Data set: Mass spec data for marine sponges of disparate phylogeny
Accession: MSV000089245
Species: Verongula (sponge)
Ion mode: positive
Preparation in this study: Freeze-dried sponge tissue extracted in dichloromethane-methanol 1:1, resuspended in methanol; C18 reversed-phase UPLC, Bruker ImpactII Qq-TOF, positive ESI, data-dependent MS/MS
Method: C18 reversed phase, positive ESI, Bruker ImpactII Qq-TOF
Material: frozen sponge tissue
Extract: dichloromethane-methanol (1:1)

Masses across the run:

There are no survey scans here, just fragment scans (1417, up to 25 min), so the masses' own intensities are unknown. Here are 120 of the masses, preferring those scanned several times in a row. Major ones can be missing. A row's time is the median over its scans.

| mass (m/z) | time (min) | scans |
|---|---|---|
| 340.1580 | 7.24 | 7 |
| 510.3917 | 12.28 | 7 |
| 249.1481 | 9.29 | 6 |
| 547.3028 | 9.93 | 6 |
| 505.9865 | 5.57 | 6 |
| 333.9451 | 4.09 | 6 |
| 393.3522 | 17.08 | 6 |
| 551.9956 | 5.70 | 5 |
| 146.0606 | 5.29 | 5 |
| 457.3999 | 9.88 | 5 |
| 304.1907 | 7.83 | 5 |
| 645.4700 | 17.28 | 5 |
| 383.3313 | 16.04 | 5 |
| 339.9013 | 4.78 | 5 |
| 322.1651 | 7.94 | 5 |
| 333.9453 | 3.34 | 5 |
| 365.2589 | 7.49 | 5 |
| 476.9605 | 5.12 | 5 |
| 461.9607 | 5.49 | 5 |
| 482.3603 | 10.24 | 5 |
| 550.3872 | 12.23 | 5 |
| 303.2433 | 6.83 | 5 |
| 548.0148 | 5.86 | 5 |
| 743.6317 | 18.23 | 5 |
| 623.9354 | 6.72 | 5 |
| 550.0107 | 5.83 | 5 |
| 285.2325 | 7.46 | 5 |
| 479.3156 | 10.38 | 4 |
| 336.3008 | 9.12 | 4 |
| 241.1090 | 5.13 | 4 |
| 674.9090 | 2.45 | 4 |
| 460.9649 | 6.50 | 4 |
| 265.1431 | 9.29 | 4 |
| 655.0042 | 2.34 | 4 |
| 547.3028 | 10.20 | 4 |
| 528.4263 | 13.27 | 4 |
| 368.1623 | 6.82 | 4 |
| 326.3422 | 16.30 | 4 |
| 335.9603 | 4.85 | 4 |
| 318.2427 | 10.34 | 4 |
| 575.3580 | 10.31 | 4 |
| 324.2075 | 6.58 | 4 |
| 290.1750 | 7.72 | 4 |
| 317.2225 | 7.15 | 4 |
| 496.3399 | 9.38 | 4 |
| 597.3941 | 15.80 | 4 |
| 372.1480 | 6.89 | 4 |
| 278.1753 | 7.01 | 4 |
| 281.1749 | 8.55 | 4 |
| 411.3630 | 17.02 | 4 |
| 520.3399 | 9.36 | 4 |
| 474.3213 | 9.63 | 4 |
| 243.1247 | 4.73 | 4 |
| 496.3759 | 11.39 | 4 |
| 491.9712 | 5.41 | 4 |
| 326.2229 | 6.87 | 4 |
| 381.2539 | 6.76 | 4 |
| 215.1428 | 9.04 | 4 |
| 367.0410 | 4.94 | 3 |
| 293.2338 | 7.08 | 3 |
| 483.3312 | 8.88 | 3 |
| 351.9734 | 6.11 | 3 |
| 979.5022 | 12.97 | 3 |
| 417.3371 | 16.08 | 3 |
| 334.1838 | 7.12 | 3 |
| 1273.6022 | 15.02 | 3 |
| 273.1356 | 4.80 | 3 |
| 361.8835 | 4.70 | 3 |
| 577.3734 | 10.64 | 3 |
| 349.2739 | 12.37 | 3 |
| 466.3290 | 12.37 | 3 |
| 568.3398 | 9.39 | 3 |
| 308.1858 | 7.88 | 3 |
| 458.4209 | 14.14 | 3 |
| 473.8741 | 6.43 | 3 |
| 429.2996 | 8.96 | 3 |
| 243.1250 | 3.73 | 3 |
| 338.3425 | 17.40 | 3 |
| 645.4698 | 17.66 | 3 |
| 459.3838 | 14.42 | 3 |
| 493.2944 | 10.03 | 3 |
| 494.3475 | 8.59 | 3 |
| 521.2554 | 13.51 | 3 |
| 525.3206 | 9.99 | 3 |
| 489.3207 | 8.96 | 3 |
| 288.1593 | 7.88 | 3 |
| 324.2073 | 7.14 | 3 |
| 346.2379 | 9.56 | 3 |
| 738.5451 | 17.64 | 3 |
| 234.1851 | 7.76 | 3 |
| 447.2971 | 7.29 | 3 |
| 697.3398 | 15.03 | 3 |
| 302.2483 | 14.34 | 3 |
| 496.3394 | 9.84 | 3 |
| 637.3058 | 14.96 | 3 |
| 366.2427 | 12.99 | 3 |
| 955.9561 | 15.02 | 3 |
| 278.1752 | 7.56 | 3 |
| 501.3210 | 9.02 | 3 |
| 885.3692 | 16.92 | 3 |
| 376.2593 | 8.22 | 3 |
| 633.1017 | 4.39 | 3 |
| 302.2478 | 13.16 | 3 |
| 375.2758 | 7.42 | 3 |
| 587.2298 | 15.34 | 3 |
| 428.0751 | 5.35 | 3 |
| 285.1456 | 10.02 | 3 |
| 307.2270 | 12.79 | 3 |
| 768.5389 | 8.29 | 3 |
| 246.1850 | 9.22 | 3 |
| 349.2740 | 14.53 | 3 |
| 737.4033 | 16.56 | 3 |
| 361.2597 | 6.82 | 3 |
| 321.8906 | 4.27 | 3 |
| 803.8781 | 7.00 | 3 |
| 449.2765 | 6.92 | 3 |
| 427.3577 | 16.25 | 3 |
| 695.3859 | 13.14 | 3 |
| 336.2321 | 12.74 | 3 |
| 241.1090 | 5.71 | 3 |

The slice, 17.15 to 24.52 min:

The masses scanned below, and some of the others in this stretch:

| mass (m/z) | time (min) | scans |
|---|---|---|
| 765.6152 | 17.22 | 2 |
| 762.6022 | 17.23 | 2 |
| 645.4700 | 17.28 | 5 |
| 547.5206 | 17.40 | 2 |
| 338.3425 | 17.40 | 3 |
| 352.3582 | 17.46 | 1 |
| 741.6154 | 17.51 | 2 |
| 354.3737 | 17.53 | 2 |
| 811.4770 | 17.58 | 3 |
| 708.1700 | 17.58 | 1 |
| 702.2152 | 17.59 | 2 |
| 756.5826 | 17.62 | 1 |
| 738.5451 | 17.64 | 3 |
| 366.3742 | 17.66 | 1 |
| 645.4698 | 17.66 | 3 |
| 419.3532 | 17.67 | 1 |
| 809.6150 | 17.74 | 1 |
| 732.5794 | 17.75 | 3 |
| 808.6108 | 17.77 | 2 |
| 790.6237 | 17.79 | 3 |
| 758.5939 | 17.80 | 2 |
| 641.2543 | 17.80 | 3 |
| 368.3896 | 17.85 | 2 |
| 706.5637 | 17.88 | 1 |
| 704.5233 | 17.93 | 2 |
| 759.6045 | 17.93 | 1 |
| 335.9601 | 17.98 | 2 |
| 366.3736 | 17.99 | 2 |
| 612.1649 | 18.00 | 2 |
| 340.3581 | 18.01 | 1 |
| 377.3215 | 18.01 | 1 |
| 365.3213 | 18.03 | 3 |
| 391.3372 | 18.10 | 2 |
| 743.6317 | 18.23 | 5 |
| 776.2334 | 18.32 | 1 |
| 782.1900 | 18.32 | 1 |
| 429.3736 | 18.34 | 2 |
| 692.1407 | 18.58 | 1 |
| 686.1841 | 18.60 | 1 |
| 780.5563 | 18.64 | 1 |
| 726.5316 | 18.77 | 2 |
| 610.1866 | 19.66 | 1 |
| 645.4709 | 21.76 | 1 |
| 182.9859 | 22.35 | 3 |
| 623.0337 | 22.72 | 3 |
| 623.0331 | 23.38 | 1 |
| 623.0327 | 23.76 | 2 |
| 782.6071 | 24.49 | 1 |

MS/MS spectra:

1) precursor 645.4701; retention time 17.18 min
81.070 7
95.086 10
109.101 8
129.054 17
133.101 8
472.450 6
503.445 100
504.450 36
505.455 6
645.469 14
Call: Best ion formula, uncertain: C37H66NaO7+. Estimated probability 0.52.
Peaks: m/z 645.469 precursor; m/z 503.445 C33H59O3+; m/z 133.101 C10H13+; m/z 129.054 C6H9O3+; m/z 109.101 C8H13+; m/z 95.086 C7H11+; m/z 81.070 C6H9+

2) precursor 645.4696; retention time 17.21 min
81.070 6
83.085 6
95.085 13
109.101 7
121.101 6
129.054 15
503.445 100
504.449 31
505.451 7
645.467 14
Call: Best ion formula, uncertain: C37H66NaO7+. Estimated probability 0.52.
Peaks: m/z 645.467 precursor; m/z 503.445 C33H59O3+; m/z 129.054 C6H9O3+; m/z 121.101 C9H13+; m/z 109.101 C8H13+; m/z 95.085 C7H11+; m/z 83.085 C6H11+; m/z 81.070 C6H9+

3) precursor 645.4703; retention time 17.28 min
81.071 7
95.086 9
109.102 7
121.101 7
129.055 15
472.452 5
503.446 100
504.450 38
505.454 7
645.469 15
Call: Best ion formula, uncertain: C37H66NaO7+. Estimated probability 0.52.
Peaks: m/z 645.469 precursor; m/z 503.446 C33H59O3+; m/z 129.055 C6H9O3+; m/z 121.101 C9H13+; m/z 109.102 C8H13+; m/z 95.086 C7H11+; m/z 81.071 C6H9+

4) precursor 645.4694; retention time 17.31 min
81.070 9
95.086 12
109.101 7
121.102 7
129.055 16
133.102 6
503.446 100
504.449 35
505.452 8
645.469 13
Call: Best ion formula, uncertain: C37H66NaO7+. Estimated probability 0.52.
Peaks: m/z 645.469 precursor; m/z 503.446 C33H59O3+; m/z 133.102 C10H13+; m/z 129.055 C6H9O3+; m/z 121.102 C9H13+; m/z 109.101 C8H13+; m/z 95.086 C7H11+; m/z 81.070 C6H9+

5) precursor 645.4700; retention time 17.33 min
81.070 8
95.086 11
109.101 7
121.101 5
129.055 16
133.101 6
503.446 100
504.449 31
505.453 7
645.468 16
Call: Best ion formula, uncertain: C37H66NaO7+. Estimated probability 0.52.
Peaks: m/z 645.468 precursor; m/z 503.446 C33H59O3+; m/z 133.101 C10H13+; m/z 129.055 C6H9O3+; m/z 121.101 C9H13+; m/z 109.101 C8H13+; m/z 95.086 C7H11+; m/z 81.070 C6H9+

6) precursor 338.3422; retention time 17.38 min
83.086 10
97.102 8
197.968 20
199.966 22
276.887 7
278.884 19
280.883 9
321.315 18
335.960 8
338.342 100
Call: The ion is C22H44NO+. Estimated probability 0.96. Likely class: Fatty Acyls.
Peaks: m/z 338.342 precursor; m/z 321.315 C22H41O+; m/z 97.102 C7H13+; m/z 83.086 C6H11+

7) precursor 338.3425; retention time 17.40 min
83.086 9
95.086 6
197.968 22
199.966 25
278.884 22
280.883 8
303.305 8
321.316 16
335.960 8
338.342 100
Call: The ion is C22H44NO+. Estimated probability 0.96. Likely class: Fatty Acyls.
Peaks: m/z 338.342 precursor; m/z 321.316 C22H41O+; m/z 303.305 C22H39+; m/z 95.086 C7H11+; m/z 83.086 C6H11+

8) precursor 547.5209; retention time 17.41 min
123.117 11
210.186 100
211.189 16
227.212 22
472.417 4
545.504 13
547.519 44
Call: Ranked ion formulas (unconfirmed): C35H67N2O2+ 0.60. Under C35H67N2O2+: assigned ions: 227.212 C13H27N2O+, 210.186 C13H24NO+, 123.117 C9H15+.

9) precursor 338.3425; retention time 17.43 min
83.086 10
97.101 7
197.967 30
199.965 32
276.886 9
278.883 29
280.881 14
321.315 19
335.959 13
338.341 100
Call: The ion is C22H44NO+.

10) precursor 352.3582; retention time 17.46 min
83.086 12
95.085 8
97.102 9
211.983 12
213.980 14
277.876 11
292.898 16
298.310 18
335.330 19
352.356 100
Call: The ion is C23H46NO+. This scan alone may not settle the call. Estimated probability 0.97.
Peaks: m/z 352.356 precursor; m/z 335.330 C23H43O+; m/z 298.310 C19H40NO+; m/z 97.102 C7H13+; m/z 95.085 C7H11+; m/z 83.086 C6H11+

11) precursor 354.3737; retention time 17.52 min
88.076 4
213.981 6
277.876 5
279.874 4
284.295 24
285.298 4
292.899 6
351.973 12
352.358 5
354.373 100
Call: Ion C23H48NO+, likely [M+H]+ of C23H47NO; structure open.

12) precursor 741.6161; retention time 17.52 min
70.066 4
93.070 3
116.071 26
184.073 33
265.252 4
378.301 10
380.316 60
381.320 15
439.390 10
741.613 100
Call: Fragments with one fitting formula: 116.071 C5H10NO2+, 93.070 C7H9+, 70.066 C4H8N+.

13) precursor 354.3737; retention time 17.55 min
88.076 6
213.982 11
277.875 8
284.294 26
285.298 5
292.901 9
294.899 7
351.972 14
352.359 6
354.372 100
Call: Ion C23H48NO+, likely [M+H]+ of C23H47NO; structure open.

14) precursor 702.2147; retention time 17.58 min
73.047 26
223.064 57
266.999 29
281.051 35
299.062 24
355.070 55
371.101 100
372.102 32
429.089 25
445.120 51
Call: Unknown.

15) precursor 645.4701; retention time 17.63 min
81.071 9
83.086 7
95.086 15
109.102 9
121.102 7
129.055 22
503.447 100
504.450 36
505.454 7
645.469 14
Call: Best ion formula, uncertain: C37H66NaO7+. Estimated probability 0.52.
Peaks: m/z 645.469 precursor; m/z 503.447 C33H59O3+; m/z 129.055 C6H9O3+; m/z 121.102 C9H13+; m/z 109.102 C8H13+; m/z 95.086 C7H11+; m/z 83.086 C6H11+; m/z 81.071 C6H9+

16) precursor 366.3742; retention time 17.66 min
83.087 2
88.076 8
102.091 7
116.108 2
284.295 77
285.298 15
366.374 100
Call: [M+H]+ of C24H47NO; probably N-cyclohexyloctadecanamide, CCCCCCCCCCCCCCCCCC(=O)NC1CCCCC1 or a near isomer. Estimated probability 0.78. Likely class: Fatty Acyls.
Peaks: m/z 366.374 precursor; m/z 284.295 C18H38NO+; m/z 102.091 C5H12NO+; m/z 88.076 C4H10NO+

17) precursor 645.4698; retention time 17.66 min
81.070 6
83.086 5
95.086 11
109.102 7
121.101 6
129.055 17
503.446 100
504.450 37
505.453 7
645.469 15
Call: Best ion formula, uncertain: C37H66NaO7+. Estimated probability 0.52.
Peaks: m/z 645.469 precursor; m/z 503.446 C33H59O3+; m/z 129.055 C6H9O3+; m/z 121.101 C9H13+; m/z 109.102 C8H13+; m/z 95.086 C7H11+; m/z 83.086 C6H11+; m/z 81.070 C6H9+

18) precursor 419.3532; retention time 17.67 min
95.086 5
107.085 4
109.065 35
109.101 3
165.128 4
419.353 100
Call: Best ion formula, uncertain: C27H47O3+. Estimated probability 0.59.
Peaks: m/z 419.353 precursor; m/z 165.128 C11H17O+; m/z 109.101 C8H13+; m/z 109.065 C7H9O+; m/z 107.085 C8H11+; m/z 95.086 C7H11+

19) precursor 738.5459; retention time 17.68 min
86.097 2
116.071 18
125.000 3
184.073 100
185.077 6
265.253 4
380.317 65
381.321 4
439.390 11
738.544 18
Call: Level 3: PC O-34:5 | C42H76NO7P | [M+H]+.
Peaks: m/z 738.544 precursor; m/z 380.317 C23H42NO3+; m/z 265.253 C18H33O+; m/z 184.073 C5H15NO4P+; m/z 116.071 C5H10NO2+

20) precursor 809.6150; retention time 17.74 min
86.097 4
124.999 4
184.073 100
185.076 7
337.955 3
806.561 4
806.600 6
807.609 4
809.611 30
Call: Best ion formula, uncertain: C46H86N2O7P+. Another ion of the same compound would help confirm this. Estimated probability 0.55.
Peaks: m/z 184.073 C5H15NO4P+

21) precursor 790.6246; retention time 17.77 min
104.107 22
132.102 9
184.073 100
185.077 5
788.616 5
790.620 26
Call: Fragments with one fitting formula: 132.102 C6H14NO2+, 104.107 C5H14NO+. Often a marker: 104.107 (choline); isomers are possible.

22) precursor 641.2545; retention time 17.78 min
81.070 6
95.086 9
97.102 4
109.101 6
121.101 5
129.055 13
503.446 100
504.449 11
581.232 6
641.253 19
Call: Fragments with one fitting formula: 129.055 C6H9O3+, 121.101 C9H13+, 109.101 C8H13+, 95.086 C7H11+, 81.070 C6H9+.

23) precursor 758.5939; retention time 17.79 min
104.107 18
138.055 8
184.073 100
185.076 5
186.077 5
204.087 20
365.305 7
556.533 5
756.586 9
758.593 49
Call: Fragments with one fitting formula: 138.055 C7H8NO2+, 104.107 C5H14NO+. Often a marker: 104.107 (choline); isomers are possible.

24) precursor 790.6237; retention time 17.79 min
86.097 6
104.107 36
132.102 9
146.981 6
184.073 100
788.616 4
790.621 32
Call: Fragments with one fitting formula: 132.102 C6H14NO2+, 104.107 C5H14NO+, 86.097 C5H12N+. Often a marker: 104.107 (choline); isomers are possible.

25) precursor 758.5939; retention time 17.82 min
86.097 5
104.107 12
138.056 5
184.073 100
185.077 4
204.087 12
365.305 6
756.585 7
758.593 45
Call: Best ion formula, uncertain: C43H83NO7P+. The selected precursor is its M+2 isotope peak. Estimated probability 0.54.

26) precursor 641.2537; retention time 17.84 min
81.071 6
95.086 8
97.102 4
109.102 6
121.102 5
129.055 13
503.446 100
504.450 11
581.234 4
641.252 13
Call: Fragments with one fitting formula: 129.055 C6H9O3+, 109.102 C8H13+.

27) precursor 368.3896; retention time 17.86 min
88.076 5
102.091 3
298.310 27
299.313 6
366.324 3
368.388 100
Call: Ion C24H50NO+, likely [M+H]+ of C24H49NO; structure open. Estimated probability 0.99. Likely class: Fatty Acyls.
Peaks: m/z 368.388 precursor; m/z 298.310 C19H40NO+; m/z 102.091 C5H12NO+; m/z 88.076 C4H10NO+
Structure candidates for C24H49NO [M+H]+, most likely first: 13% amylamine-C19:0, CCCCCCCCCCCCCCCCCCC(=O)NCCCCC; 4% CCCCCCCCCCCCCCCCCCC(=O)NCCC(C)C (in silico); 3% CCCCCCCCCCCCCCCCCCC(=O)NCC(C)CC (in silico); 80% other

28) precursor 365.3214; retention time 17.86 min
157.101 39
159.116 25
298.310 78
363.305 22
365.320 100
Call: Best ion formula, uncertain: C27H41+. This scan alone may not settle the call.

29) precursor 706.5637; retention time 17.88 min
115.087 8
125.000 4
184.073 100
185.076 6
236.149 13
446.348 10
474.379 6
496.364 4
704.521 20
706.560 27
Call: Lipid: DGTS 32:3 (C42H75NO7, [M+H]+).
Peaks: m/z 706.560 precursor; m/z 474.379 C26H52NO6+; m/z 446.348 C24H48NO6+; m/z 236.149 C10H22NO5+

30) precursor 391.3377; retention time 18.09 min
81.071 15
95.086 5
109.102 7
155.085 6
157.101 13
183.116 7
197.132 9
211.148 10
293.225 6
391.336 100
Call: The ion is C29H43+. Estimated probability 0.98. Likely class: Steroids and steroid derivatives.
Peaks: m/z 391.336 precursor; m/z 293.225 C22H29+; m/z 211.148 C16H19+; m/z 197.132 C15H17+; m/z 183.116 C14H15+; m/z 157.101 C12H13+; m/z 155.085 C12H11+; m/z 95.086 C7H11+; m/z 81.071 C6H9+

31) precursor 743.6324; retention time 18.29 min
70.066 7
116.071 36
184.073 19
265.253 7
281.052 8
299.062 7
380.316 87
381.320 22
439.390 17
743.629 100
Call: Fragments with one fitting formula: 116.071 C5H10NO2+, 70.066 C4H8N+.

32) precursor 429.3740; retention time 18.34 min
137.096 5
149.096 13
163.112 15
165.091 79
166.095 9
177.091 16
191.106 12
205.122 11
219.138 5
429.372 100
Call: The ion is C29H49O2+. Estimated probability 0.98. Likely class: Prenol lipids.
Peaks: m/z 429.372 precursor; m/z 219.138 C14H19O2+; m/z 205.122 C13H17O2+; m/z 191.106 C12H15O2+; m/z 177.091 C11H13O2+; m/z 165.091 C10H13O2+; m/z 163.112 C11H15O+; m/z 149.096 C10H13O+; m/z 137.096 C9H13O+
Structure candidates for C29H48O2 [M+H]+, most likely first: 26% Cc1c(C)c2c(c(C)c1O)CCC(C)(C=CCC(C)CCCC(C)CCCC(C)C)O2; 74% other

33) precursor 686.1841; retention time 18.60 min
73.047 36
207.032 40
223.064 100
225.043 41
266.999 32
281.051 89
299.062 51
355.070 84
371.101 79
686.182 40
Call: No annotation.

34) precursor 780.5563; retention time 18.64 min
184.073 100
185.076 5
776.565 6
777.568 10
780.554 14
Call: Best ion formula, uncertain: C44H79NO8P+. Estimated probability 0.64. Likely class: Glycerophospholipids.
Peaks: m/z 780.554 precursor; m/z 184.073 C5H15NO4P+

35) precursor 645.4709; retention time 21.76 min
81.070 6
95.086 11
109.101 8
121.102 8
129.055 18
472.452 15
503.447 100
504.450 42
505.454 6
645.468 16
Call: Best ion formula, uncertain: C37H66NaO7+. Estimated probability 0.52.
Peaks: m/z 645.468 precursor; m/z 503.447 C33H59O3+; m/z 129.055 C6H9O3+; m/z 121.102 C9H13+; m/z 109.101 C8H13+; m/z 95.086 C7H11+; m/z 81.070 C6H9+

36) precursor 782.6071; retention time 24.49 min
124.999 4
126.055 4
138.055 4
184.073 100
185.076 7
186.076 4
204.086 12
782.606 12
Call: Best ion formula, uncertain: C45H85NO7P+. Estimated probability 0.79. Likely class: Glycerophospholipids.
Peaks: m/z 782.606 precursor; m/z 184.073 C5H15NO4P+; m/z 126.055 C6H8NO2+; m/z 124.999 C2H6O4P+

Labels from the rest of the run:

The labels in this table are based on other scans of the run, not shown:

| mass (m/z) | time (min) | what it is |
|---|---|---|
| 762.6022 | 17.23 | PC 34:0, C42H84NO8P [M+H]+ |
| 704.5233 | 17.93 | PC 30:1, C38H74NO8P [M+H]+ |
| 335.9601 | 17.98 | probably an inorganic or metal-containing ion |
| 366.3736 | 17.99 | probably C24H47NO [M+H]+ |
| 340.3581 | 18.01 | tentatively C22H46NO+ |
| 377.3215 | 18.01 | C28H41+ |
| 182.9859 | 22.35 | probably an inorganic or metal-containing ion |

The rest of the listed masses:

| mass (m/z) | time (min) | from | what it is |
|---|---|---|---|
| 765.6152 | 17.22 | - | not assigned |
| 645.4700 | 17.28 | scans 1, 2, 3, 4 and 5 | tentatively C37H66NaO7+ |
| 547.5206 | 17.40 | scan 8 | not assigned |
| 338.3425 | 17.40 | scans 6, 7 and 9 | C22H44NO+ |
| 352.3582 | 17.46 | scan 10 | probably C23H46NO+ |
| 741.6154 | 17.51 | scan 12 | not assigned |
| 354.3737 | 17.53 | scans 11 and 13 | probably C23H47NO [M+H]+ |
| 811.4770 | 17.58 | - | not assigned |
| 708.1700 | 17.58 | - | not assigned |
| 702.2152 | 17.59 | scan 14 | not assigned |
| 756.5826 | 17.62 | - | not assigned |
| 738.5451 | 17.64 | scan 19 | PC O-34:5, C42H76NO7P [M+H]+ |
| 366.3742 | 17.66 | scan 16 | likely N-cyclohexyloctadecanamide or an isomer, C24H47NO [M+H]+, usually a lab contaminant |
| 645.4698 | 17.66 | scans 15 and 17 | tentatively C37H66NaO7+ |
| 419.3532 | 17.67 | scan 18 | tentatively C27H47O3+ |
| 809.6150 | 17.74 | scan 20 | tentatively C46H86N2O7P+ |
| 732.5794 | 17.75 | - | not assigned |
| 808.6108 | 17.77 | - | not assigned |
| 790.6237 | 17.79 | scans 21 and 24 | not assigned |
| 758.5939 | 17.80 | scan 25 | perhaps an isotope peak of C43H83NO7P+ |
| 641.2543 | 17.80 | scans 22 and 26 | not assigned |
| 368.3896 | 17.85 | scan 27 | probably C24H49NO [M+H]+ |
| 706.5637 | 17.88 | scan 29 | DGTS 32:3, C42H75NO7 [M+H]+ |
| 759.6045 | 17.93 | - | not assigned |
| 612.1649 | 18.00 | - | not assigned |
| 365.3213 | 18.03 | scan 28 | tentatively C27H41+ |
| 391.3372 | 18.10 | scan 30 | C29H43+ |
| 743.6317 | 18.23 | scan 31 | not assigned |
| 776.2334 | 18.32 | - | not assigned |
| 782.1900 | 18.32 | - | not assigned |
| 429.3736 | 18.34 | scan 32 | C29H49O2+ |
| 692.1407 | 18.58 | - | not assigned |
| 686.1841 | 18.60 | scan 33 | not assigned |
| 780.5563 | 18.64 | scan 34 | tentatively C44H79NO8P+ |
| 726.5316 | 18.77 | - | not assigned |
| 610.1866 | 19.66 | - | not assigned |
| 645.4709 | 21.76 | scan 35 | tentatively C37H66NaO7+ |
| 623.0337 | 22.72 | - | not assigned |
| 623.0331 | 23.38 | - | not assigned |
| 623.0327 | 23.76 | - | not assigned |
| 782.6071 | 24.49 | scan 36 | tentatively C45H85NO7P+ |